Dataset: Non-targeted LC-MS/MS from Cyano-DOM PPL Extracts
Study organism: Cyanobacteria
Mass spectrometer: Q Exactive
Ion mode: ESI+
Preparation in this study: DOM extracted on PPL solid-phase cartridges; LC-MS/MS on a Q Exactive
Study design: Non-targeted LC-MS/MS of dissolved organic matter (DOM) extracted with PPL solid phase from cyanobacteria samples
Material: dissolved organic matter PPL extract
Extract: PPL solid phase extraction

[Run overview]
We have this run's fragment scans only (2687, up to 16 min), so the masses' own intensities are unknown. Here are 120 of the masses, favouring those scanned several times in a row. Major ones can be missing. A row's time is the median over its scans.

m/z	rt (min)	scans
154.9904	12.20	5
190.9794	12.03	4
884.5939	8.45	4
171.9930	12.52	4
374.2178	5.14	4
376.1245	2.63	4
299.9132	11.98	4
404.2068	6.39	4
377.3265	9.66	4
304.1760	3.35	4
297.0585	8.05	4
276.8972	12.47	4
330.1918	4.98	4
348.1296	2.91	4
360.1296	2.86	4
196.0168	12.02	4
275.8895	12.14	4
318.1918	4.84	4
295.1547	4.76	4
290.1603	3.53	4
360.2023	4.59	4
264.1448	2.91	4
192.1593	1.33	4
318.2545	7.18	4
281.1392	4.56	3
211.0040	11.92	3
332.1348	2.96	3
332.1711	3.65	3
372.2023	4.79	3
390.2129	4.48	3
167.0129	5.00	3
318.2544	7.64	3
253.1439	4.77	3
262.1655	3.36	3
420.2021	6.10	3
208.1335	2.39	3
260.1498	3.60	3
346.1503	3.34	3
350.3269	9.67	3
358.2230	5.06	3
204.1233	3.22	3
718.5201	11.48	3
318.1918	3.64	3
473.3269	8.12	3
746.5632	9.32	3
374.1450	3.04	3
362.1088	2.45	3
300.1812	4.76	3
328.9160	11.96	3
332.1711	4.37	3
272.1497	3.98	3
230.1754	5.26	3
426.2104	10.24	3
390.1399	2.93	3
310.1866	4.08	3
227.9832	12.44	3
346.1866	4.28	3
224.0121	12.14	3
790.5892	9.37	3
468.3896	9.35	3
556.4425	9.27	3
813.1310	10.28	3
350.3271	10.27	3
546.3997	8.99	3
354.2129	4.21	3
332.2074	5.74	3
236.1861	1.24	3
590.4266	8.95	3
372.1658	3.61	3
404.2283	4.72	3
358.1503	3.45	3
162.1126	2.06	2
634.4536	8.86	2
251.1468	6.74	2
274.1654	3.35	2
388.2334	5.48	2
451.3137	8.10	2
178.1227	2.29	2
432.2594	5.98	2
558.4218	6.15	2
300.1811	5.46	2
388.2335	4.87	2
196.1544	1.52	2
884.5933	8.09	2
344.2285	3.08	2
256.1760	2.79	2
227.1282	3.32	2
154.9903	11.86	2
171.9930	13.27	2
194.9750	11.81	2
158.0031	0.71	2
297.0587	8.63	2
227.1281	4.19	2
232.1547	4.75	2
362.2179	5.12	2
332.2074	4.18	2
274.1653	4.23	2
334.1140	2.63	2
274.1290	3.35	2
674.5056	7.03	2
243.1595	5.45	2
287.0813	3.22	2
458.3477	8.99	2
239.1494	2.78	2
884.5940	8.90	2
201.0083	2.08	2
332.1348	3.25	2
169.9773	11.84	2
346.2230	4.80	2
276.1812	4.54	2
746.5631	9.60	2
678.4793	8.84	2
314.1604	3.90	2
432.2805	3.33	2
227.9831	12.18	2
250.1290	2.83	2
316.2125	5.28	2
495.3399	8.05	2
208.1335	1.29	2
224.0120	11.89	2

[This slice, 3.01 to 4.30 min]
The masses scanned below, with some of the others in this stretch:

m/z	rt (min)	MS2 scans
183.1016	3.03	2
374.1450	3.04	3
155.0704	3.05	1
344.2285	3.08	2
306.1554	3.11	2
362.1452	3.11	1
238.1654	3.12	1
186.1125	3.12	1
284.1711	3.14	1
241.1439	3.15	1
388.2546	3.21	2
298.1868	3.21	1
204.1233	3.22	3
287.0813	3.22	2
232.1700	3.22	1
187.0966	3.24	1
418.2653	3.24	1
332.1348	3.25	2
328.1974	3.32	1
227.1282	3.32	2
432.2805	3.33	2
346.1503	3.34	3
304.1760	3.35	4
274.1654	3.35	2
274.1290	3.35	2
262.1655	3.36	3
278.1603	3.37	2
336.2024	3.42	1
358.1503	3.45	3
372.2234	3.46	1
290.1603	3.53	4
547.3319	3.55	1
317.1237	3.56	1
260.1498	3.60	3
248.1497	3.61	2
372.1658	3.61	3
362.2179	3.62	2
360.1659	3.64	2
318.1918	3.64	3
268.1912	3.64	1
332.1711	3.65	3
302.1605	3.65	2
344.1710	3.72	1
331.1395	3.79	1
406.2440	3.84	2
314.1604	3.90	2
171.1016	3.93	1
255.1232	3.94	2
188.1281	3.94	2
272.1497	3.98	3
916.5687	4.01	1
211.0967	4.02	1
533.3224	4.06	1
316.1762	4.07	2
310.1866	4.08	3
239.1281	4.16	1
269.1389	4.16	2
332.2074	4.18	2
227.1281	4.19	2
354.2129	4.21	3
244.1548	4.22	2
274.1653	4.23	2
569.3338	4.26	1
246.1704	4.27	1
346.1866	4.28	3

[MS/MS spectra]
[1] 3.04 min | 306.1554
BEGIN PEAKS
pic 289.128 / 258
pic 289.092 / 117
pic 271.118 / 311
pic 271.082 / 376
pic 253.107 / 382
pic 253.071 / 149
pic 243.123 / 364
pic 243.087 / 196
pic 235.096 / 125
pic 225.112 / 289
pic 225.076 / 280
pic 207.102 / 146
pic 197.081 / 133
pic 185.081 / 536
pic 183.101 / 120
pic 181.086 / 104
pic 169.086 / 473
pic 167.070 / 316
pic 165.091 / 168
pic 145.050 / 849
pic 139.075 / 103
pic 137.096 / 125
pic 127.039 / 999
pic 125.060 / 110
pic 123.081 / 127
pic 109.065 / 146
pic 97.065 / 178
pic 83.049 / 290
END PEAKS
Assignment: C13H24NO7+; most likely C13H20O7 as [M+NH4]+. No structure assigned.
Peaks: 83.049: C5H7O+ | 97.065: C6H9O+ | 109.065: C7H9O+ | 123.081: C8H11O+ | 125.060: C7H9O2+ | 127.039: C6H7O3+ | 137.096: C9H13O+ | 139.075: C8H11O2+ | 145.050: C6H9O4+ | 165.091: C10H13O2+ | 167.070: C9H11O3+ | 169.086: C9H13O3+ | 181.086: C10H13O3+ | 183.101: C10H15O3+ | 185.081: C9H13O4+ | 197.081: C10H13O4+ | 207.102: C12H15O3+ | 225.076: C11H13O5+ | 225.112: C12H17O4+ | 235.096: C13H15O4+ | 243.087: C11H15O6+ | 243.123: C12H19O5+ | 253.107: C13H17O5+ | 271.118: C13H19O6+ | 289.128: C13H21O7+

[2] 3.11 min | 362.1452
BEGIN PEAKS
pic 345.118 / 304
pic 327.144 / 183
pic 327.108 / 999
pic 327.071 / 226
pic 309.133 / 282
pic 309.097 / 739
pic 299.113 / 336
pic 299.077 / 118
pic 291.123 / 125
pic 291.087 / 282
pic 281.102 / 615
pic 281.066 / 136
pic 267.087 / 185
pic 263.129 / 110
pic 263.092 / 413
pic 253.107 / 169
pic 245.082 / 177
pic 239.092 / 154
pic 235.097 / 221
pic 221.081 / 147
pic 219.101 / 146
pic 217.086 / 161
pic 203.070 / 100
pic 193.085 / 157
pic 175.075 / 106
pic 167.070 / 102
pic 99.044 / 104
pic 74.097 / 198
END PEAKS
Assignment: Ion formula C15H24NO9+; adduct and structure open.
Peaks: 99.044: C5H7O2+ | 167.070: C9H11O3+ | 175.075: C11H11O2+ | 193.085: C11H13O3+ | 203.070: C12H11O3+ | 217.086: C13H13O3+ | 219.101: C13H15O3+ | 221.081: C12H13O4+ | 235.097: C13H15O4+ | 239.092: C12H15O5+ | 245.082: C14H13O4+ | 253.107: C13H17O5+ | 263.092: C14H15O5+ | 267.087: C13H15O6+ | 281.066: C13H13O7+ | 281.102: C14H17O6+ | 291.087: C15H15O6+ | 299.077: C13H15O8+ | 299.113: C14H19O7+ | 309.097: C15H17O7+ | 327.108: C15H19O8+ | 345.118: C15H21O9+

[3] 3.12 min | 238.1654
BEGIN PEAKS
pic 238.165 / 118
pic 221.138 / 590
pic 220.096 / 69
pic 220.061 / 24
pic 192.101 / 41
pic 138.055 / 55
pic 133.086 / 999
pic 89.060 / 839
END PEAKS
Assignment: Ion formula C10H24NO5+; adduct and structure open.
Peaks: 89.060: C4H9O2+ | 133.086: C6H13O3+ | 221.138: C10H21O5+ | 238.165: C10H24NO5+ precursor

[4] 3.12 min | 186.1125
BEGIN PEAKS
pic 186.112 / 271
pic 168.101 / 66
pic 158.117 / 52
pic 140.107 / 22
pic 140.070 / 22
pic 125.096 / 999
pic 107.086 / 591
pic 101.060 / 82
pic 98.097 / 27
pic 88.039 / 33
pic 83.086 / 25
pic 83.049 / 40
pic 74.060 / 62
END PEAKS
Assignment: Ion formula C9H16NO3+; adduct and structure open.
Peaks: 74.060: C3H8NO+ | 83.049: C5H7O+ | 101.060: C5H9O2+ | 107.086: C8H11+ | 125.096: C8H13O+ | 158.117: C8H16NO2+ | 168.101: C9H14NO2+ | 186.112: C9H16NO3+ precursor

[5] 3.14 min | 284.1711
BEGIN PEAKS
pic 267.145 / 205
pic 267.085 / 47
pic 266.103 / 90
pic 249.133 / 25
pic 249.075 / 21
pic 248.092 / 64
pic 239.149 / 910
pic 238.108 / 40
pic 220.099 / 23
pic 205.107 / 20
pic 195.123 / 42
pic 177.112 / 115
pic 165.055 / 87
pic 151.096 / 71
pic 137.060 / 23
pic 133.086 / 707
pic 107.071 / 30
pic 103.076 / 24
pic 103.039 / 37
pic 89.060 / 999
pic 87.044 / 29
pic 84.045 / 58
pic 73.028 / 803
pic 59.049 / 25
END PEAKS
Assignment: C11H26NO7+; most likely C11H22O7 as [M+NH4]+. No structure assigned.
Peaks: 73.028: C3H5O2+ | 89.060: C4H9O2+ | 133.086: C6H13O3+ | 151.096: C6H15O4+ | 177.112: C8H17O4+ | 195.123: C8H19O5+ | 239.149: C10H23O6+ | 267.145: C11H23O7+

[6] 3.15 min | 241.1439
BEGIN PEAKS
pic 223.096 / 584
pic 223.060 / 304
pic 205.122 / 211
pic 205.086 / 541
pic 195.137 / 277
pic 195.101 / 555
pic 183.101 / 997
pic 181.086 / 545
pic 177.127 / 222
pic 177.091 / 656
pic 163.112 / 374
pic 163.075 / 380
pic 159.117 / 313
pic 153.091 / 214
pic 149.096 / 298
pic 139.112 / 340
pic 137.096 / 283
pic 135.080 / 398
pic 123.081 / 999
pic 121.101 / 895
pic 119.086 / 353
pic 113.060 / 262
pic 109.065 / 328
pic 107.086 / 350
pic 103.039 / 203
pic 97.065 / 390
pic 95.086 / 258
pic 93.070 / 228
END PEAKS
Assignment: Ion formula C13H21O4+; adduct and structure open. Possibly formed in the source.
Peaks: 93.070: C7H9+ | 95.086: C7H11+ | 97.065: C6H9O+ | 103.039: C4H7O3+ | 107.086: C8H11+ | 109.065: C7H9O+ | 113.060: C6H9O2+ | 119.086: C9H11+ | 121.101: C9H13+ | 123.081: C8H11O+ | 135.080: C9H11O+ | 137.096: C9H13O+ | 139.112: C9H15O+ | 149.096: C10H13O+ | 153.091: C9H13O2+ | 159.117: C12H15+ | 163.075: C10H11O2+ | 163.112: C11H15O+ | 177.091: C11H13O2+ | 177.127: C12H17O+ | 181.086: C10H13O3+ | 183.101: C10H15O3+ | 195.101: C11H15O3+ | 195.137: C12H19O2+ | 205.122: C13H17O2+

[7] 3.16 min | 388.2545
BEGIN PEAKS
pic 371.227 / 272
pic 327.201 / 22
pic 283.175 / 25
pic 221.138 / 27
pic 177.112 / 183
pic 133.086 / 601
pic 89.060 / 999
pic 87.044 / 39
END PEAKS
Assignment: C16H34O9, seen as [M+NH4]+; assigned to Octaethylene glycol, OCCOCCOCCOCCOCCOCCOCCOCCO. Likely class: Organooxygen compounds.
Candidates for C16H34O9 [M+NH4]+, with the chance of each: Octaethylene glycol, OCCOCCOCCOCCOCCOCCOCCOCCO, p=0.91 | none of these, p=0.09
Peaks: 89.060: C4H9O2+ | 133.086: C6H13O3+ | 177.112: C8H17O4+ | 371.227: C16H35O9+

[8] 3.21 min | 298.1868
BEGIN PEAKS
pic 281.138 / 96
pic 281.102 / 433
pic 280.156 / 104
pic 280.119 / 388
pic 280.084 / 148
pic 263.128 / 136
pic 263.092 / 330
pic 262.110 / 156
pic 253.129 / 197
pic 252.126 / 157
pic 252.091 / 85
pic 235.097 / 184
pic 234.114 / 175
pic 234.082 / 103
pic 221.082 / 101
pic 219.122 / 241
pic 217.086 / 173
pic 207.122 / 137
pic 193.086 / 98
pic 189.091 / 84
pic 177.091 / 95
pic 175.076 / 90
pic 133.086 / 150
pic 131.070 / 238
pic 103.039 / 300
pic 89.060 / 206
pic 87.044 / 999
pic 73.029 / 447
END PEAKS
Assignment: C12H28NO7+; most likely C12H24O7 as [M+NH4]+. No structure assigned. A better scan would help confirm this.
Peaks: 73.029: C3H5O2+ | 87.044: C4H7O2+ | 89.060: C4H9O2+ | 103.039: C4H7O3+ | 131.070: C6H11O3+ | 133.086: C6H13O3+ | 207.122: C9H19O5+ | 219.122: C10H19O5+ | 253.129: C10H21O7+

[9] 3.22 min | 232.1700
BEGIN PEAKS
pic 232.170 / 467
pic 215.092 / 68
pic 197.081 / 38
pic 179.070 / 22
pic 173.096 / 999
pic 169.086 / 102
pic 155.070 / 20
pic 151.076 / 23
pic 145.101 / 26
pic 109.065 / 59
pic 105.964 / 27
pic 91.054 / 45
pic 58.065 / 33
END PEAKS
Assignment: Ion formula C15H22NO+; adduct and structure open.
Peaks: 91.054: C7H7+ | 109.065: C7H9O+ | 173.096: C12H13O+ | 232.170: C15H22NO+ precursor

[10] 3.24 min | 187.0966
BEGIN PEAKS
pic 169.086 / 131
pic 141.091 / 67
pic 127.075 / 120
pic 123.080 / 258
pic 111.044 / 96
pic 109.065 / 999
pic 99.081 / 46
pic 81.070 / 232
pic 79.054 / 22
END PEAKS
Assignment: C9H15O4+; most likely C9H14O4 as [M+H]+. No structure assigned.
Peaks: 81.070: C6H9+ | 99.081: C6H11O+ | 109.065: C7H9O+ | 111.044: C6H7O2+ | 123.080: C8H11O+ | 127.075: C7H11O2+ | 141.091: C8H13O2+ | 169.086: C9H13O3+

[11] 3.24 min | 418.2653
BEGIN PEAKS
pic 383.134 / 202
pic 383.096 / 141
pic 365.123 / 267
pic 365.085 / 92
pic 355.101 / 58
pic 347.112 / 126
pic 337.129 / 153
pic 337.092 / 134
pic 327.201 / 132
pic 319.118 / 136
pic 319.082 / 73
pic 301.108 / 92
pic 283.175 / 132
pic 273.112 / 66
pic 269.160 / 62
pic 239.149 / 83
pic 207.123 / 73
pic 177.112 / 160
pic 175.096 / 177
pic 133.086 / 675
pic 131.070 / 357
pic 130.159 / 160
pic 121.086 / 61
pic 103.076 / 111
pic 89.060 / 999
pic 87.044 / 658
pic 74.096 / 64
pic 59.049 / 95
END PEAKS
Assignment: C17H40NO10+; most likely C17H36O10 as [M+NH4]+. No structure assigned.
Candidates for C17H36O10 [M+NH4]+, with the chance of each: COC(O)COCCOCCOCCOCCOCCOCCOCCO, p=0.26 | none of these, p=0.74
Peaks: 59.049: C3H7O+ | 87.044: C4H7O2+ | 89.060: C4H9O2+ | 103.076: C5H11O2+ | 121.086: C5H13O3+ | 131.070: C6H11O3+ | 133.086: C6H13O3+ | 175.096: C8H15O4+ | 177.112: C8H17O4+ | 207.123: C9H19O5+ | 239.149: C10H23O6+ | 269.160: C11H25O7+ | 283.175: C12H27O7+ | 327.201: C14H31O8+

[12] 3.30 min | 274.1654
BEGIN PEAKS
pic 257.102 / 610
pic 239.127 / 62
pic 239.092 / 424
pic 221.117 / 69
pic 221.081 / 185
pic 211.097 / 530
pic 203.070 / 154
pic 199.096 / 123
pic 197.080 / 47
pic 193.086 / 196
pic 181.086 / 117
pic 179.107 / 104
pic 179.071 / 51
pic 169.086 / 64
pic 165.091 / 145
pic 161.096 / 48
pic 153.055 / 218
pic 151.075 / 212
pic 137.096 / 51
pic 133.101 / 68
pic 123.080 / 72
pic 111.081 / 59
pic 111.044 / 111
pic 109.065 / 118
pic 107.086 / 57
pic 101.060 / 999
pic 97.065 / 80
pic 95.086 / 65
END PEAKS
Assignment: Tentative composition C13H24NO5+.
Peaks: 95.086: C7H11+ | 97.065: C6H9O+ | 101.060: C5H9O2+ | 107.086: C8H11+ | 109.065: C7H9O+ | 111.044: C6H7O2+ | 111.081: C7H11O+ | 123.080: C8H11O+ | 133.101: C10H13+ | 137.096: C9H13O+ | 161.096: C11H13O+ | 165.091: C10H13O2+ | 169.086: C9H13O3+ | 179.071: C10H11O3+ | 179.107: C11H15O2+ | 181.086: C10H13O3+ | 193.086: C11H13O3+ | 197.080: C10H13O4+ | 199.096: C10H15O4+ | 211.097: C11H15O4+ | 221.117: C13H17O3+ | 239.127: C13H19O4+

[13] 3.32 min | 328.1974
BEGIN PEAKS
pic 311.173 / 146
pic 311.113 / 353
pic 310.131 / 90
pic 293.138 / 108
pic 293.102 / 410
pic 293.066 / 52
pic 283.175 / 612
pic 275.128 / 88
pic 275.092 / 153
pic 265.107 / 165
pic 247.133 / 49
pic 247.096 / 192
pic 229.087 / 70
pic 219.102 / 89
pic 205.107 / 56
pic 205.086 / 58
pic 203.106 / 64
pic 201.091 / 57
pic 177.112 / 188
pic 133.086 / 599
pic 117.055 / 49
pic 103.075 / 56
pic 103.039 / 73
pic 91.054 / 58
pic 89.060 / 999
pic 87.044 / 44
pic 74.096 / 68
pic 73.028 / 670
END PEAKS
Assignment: Tentative composition C13H30NO8+.
Peaks: 73.028: C3H5O2+ | 74.096: C4H12N+ | 87.044: C4H7O2+ | 89.060: C4H9O2+ | 91.054: C7H7+ | 103.039: C4H7O3+ | 103.075: C5H11O2+ | 117.055: C5H9O3+ | 133.086: C6H13O3+ | 177.112: C8H17O4+ | 283.175: C12H27O7+

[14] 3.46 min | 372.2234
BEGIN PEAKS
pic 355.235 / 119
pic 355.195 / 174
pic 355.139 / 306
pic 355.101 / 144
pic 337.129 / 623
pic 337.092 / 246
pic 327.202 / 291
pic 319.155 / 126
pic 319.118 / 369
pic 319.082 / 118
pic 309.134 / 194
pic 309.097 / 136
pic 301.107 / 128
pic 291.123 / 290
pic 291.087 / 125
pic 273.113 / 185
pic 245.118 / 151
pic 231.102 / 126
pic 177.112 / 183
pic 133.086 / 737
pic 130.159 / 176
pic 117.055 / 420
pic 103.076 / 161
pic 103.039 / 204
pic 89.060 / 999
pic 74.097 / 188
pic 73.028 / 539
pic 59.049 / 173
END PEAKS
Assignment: [M+NH4]+ of C15H30O9; best candidate, uncertain: O=C(O)CCOCCOCCOCCOCCOCCOCCO. A better scan would help confirm this.
Candidates for C15H30O9 [M+NH4]+, with the chance of each: O=C(O)CCOCCOCCOCCOCCOCCOCCO, p=0.62 | none of these, p=0.38
Peaks: 59.049: C3H7O+ | 73.028: C3H5O2+ | 89.060: C4H9O2+ | 103.039: C4H7O3+ | 103.076: C5H11O2+ | 117.055: C5H9O3+ | 133.086: C6H13O3+ | 177.112: C8H17O4+ | 327.202: C14H31O8+ | 355.195: C15H31O9+

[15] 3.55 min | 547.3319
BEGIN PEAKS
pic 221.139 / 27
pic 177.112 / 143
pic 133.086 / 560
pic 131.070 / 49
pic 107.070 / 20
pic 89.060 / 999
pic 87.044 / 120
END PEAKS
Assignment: Likely dodecaethylene glycol, OCCOCCOCCOCCOCCOCCOCCOCCOCCOCCOCCOCCO (C24H50O13, [M+H]+). Likely class: Organooxygen compounds.
Candidates for C24H50O13 [M+H]+, with the chance of each: dodecaethylene glycol, OCCOCCOCCOCCOCCOCCOCCOCCOCCOCCOCCOCCO, p=0.84 | none of these, p=0.16
Peaks: 87.044: C4H7O2+ | 89.060: C4H9O2+ | 131.070: C6H11O3+ | 133.086: C6H13O3+ | 177.112: C8H17O4+

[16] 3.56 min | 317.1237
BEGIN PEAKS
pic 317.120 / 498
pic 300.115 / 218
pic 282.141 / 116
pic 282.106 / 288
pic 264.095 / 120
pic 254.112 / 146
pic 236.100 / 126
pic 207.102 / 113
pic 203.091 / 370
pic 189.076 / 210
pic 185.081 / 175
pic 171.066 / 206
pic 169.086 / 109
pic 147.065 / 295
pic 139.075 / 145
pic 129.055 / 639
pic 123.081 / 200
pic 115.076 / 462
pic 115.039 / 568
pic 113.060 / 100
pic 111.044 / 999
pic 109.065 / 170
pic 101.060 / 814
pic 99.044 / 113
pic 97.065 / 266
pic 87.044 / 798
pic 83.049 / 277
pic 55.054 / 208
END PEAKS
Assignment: Tentative composition C14H21O8+.
Peaks: 55.054: C4H7+ | 83.049: C5H7O+ | 87.044: C4H7O2+ | 97.065: C6H9O+ | 99.044: C5H7O2+ | 101.060: C5H9O2+ | 109.065: C7H9O+ | 111.044: C6H7O2+ | 113.060: C6H9O2+ | 115.039: C5H7O3+ | 115.076: C6H11O2+ | 123.081: C8H11O+ | 129.055: C6H9O3+ | 139.075: C8H11O2+ | 147.065: C6H11O4+ | 169.086: C9H13O3+ | 171.066: C8H11O4+ | 185.081: C9H13O4+ | 189.076: C8H13O5+ | 203.091: C9H15O5+ | 207.102: C12H15O3+ | 317.120: C14H21O8+ precursor

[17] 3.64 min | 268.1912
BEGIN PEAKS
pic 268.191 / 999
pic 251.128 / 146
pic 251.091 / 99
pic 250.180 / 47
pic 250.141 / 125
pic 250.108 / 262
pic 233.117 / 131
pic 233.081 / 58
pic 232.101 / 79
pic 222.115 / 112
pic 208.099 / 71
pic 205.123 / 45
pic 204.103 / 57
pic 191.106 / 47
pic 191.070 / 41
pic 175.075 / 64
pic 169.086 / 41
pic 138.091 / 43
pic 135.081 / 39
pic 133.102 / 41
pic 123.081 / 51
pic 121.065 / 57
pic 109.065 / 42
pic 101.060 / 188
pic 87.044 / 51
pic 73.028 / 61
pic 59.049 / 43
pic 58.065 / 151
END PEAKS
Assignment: Ion formula C15H26NO3+; adduct and structure open.

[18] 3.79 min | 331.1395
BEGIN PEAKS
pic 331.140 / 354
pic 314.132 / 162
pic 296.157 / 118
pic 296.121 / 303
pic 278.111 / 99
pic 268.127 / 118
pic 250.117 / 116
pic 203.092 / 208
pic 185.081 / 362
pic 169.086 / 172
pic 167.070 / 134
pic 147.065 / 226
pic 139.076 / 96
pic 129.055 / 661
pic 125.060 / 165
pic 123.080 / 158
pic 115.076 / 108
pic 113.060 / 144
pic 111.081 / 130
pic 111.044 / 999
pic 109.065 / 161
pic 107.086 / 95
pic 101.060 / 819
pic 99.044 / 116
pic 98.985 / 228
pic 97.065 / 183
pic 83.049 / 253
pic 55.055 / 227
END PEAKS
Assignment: C15H23O8+; most likely C15H22O8 as [M+H]+. No structure assigned.
Peaks: 55.055: C4H7+ | 83.049: C5H7O+ | 97.065: C6H9O+ | 99.044: C5H7O2+ | 101.060: C5H9O2+ | 107.086: C8H11+ | 109.065: C7H9O+ | 111.044: C6H7O2+ | 111.081: C7H11O+ | 113.060: C6H9O2+ | 115.076: C6H11O2+ | 123.080: C8H11O+ | 125.060: C7H9O2+ | 129.055: C6H9O3+ | 139.076: C8H11O2+ | 147.065: C6H11O4+ | 167.070: C9H11O3+ | 169.086: C9H13O3+ | 185.081: C9H13O4+ | 203.092: C9H15O5+ | 331.140: C15H23O8+ precursor

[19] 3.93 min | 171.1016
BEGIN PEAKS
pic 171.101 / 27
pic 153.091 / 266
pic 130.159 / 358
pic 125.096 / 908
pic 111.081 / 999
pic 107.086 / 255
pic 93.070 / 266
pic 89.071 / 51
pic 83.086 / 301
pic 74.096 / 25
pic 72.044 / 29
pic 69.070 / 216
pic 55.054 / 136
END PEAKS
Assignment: C9H15O3+; most likely C9H14O3 as [M+H]+. No structure assigned.
Peaks: 55.054: C4H7+ | 69.070: C5H9+ | 83.086: C6H11+ | 93.070: C7H9+ | 107.086: C8H11+ | 111.081: C7H11O+ | 125.096: C8H13O+ | 153.091: C9H13O2+ | 171.101: C9H15O3+ precursor

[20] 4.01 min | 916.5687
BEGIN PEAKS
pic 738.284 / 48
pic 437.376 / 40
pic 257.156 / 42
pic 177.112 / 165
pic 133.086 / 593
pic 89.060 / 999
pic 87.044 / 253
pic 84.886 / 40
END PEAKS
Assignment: Likely OCCOCCOCCOCCOCCOCCOCCOCCOCCOCCOCCOCCOCCOCCOCCOCCOCCOCCOCCOCCO (C40H82O21, [M+NH4]+). Likely class: Organooxygen compounds.
Candidates for C40H82O21 [M+NH4]+, with the chance of each: OCCOCCOCCOCCOCCOCCOCCOCCOCCOCCOCCOCCOCCOCCOCCOCCOCCOCCOCCOCCO, p=0.76 | none of these, p=0.24
Peaks: 87.044: C4H7O2+ | 89.060: C4H9O2+ | 133.086: C6H13O3+ | 177.112: C8H17O4+

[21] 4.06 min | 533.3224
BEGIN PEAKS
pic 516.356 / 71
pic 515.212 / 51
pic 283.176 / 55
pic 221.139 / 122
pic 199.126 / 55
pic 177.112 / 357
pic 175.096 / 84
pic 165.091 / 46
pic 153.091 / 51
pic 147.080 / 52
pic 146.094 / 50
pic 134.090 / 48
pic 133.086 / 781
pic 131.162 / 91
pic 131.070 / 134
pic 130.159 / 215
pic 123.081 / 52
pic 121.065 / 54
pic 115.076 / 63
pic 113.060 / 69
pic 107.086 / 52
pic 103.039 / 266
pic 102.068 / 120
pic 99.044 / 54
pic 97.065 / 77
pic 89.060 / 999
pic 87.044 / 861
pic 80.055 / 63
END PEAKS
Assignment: Low-mass fragments fit 130.159 C8H20N+, 123.081 C8H11O+, 121.065 C8H9O+, 115.076 C6H11O2+, 107.086 C8H11+, 103.039 C4H7O3+, 99.044 C5H7O2+, 97.065 C6H9O+, 89.060 C4H9O2+, 87.044 C4H7O2+. Ranked ion formulas (unconfirmed): C29H45N2O7+ 0.39. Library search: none.

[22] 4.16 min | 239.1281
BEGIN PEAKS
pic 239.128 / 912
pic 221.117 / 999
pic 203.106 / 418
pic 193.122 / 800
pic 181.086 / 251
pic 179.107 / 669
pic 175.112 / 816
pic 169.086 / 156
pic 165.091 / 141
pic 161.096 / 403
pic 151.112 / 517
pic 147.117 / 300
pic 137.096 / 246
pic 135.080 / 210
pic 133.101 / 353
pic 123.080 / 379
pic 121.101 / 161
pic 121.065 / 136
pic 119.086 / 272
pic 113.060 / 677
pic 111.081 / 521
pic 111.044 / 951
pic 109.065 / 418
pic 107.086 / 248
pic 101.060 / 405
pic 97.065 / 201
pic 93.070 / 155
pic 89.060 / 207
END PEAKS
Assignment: C13H19O4+; most likely C13H18O4 as [M+H]+. No structure assigned.
Peaks: 89.060: C4H9O2+ | 93.070: C7H9+ | 97.065: C6H9O+ | 101.060: C5H9O2+ | 107.086: C8H11+ | 109.065: C7H9O+ | 111.044: C6H7O2+ | 111.081: C7H11O+ | 113.060: C6H9O2+ | 119.086: C9H11+ | 121.065: C8H9O+ | 121.101: C9H13+ | 123.080: C8H11O+ | 133.101: C10H13+ | 135.080: C9H11O+ | 137.096: C9H13O+ | 147.117: C11H15+ | 151.112: C10H15O+ | 161.096: C11H13O+ | 165.091: C10H13O2+ | 169.086: C9H13O3+ | 175.112: C12H15O+ | 179.107: C11H15O2+ | 181.086: C10H13O3+ | 193.122: C12H17O2+ | 203.106: C13H15O2+ | 221.117: C13H17O3+ | 239.128: C13H19O4+ precursor

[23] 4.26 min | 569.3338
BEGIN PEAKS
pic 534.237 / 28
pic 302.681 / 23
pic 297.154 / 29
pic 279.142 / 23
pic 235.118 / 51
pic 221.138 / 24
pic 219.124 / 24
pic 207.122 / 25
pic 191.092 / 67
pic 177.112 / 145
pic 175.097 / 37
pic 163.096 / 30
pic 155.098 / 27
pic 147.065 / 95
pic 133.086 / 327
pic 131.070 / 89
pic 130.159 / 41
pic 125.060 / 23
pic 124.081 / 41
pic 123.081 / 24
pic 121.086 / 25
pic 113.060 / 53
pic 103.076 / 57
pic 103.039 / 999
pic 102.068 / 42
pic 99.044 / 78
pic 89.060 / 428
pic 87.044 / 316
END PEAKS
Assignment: Ranked ion formulas (unconfirmed): C30H49O10+ 0.71. If C30H49O10+: fragments: 235.118 C10H19O6+, 191.092 C8H15O5+, 177.112 C8H17O4+, 147.065 C6H11O4+, 133.086 C6H13O3+, 131.070 C6H11O3+, 113.060 C6H9O2+, 103.076 C5H11O2+, 103.039 C4H7O3+, 99.044 C5H7O2+, 89.060 C4H9O2+, 87.044 C4H7O2+. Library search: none.

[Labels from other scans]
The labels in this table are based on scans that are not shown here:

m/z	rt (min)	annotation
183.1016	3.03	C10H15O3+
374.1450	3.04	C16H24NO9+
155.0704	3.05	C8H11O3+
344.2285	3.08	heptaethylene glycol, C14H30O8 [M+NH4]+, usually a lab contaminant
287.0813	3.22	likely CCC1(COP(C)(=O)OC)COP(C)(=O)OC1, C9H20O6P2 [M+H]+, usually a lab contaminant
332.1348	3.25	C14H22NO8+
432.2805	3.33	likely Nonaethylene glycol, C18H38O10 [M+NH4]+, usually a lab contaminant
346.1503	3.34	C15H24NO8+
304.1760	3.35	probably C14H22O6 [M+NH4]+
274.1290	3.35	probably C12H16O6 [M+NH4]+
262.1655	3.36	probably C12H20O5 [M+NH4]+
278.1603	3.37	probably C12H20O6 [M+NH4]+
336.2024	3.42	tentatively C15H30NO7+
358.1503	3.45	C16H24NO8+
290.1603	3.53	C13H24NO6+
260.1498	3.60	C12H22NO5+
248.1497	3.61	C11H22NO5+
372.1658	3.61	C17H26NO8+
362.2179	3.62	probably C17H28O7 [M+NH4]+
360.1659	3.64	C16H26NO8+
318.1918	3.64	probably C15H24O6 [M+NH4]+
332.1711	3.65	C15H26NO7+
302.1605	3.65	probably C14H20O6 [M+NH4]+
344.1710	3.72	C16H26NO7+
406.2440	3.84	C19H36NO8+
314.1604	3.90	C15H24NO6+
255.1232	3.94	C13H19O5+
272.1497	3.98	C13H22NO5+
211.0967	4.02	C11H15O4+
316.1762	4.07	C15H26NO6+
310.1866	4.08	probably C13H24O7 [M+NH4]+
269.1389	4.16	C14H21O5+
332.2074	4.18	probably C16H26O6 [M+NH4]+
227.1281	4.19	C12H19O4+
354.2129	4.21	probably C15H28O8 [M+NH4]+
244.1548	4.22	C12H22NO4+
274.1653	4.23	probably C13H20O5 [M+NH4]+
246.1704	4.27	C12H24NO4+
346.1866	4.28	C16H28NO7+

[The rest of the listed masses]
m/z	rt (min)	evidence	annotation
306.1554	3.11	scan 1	probably C13H20O7 [M+NH4]+
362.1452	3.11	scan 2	C15H24NO9+
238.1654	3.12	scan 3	C10H24NO5+
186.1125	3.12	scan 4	C9H16NO3+
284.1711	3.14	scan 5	probably C11H22O7 [M+NH4]+, in a PEG-type series, so probably a contaminant
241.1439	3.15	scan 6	C13H21O4+
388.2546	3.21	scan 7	Octaethylene glycol, C16H34O9 [M+NH4]+, usually a lab contaminant
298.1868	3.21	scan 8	probably C12H24O7 [M+NH4]+
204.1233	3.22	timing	probably [M+NH4]+ of the molecule that gives 187.0966 (C9H14O4)
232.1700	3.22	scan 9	C15H22NO+
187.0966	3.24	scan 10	probably C9H14O4 [M+H]+
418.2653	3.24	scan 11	probably C17H36O10 [M+NH4]+
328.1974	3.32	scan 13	tentatively C13H30NO8+, in a PEG-type series, so probably a contaminant
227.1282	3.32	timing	probably [M+H-H2O]+ of the molecule that gives 262.1655 (C12H20O5)
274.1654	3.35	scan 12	tentatively C13H24NO5+
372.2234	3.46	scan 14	tentatively O=C(O)CCOCCOCCOCCOCCOCCOCCO, C15H30O9 [M+NH4]+, usually a lab contaminant
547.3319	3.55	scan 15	likely dodecaethylene glycol, C24H50O13 [M+H]+, usually a lab contaminant
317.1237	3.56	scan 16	tentatively C14H21O8+
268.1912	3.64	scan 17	probably C15H26NO3+
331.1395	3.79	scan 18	probably C15H22O8 [M+H]+
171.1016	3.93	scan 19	probably C9H14O3 [M+H]+
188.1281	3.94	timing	probably [M+NH4]+ of the molecule that gives 171.1016 (C9H14O3)
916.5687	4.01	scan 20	likely OCCOCCOCCOCCOCCOCCOCCOCCOCCOCCOCCOCCOCCOCCOCCOCCOCCOCCOCCOCCO, C40H82O21 [M+NH4]+, usually a lab contaminant
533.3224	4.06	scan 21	no label
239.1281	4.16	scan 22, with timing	probably [M+H-H2O]+ of the molecule that gives 274.1653 (C13H20O5)
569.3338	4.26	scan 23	no label

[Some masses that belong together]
- At 3.24 min, 2 masses probably come from one molecule, C9H14O4: 187.0966 [M+H]+ and 204.1233 [M+NH4]+.
- At 3.36 min, 2 masses probably come from one molecule, C12H20O5: 262.1655 [M+NH4]+ and 227.1282 [M+H-H2O]+.
- At 3.93 min, 2 masses probably come from one molecule, C9H14O3: 171.1016 [M+H]+ and 188.1281 [M+NH4]+.
- At 4.23 min, 2 masses probably come from one molecule, C13H20O5: 274.1653 [M+NH4]+ and 239.1281 [M+H-H2O]+.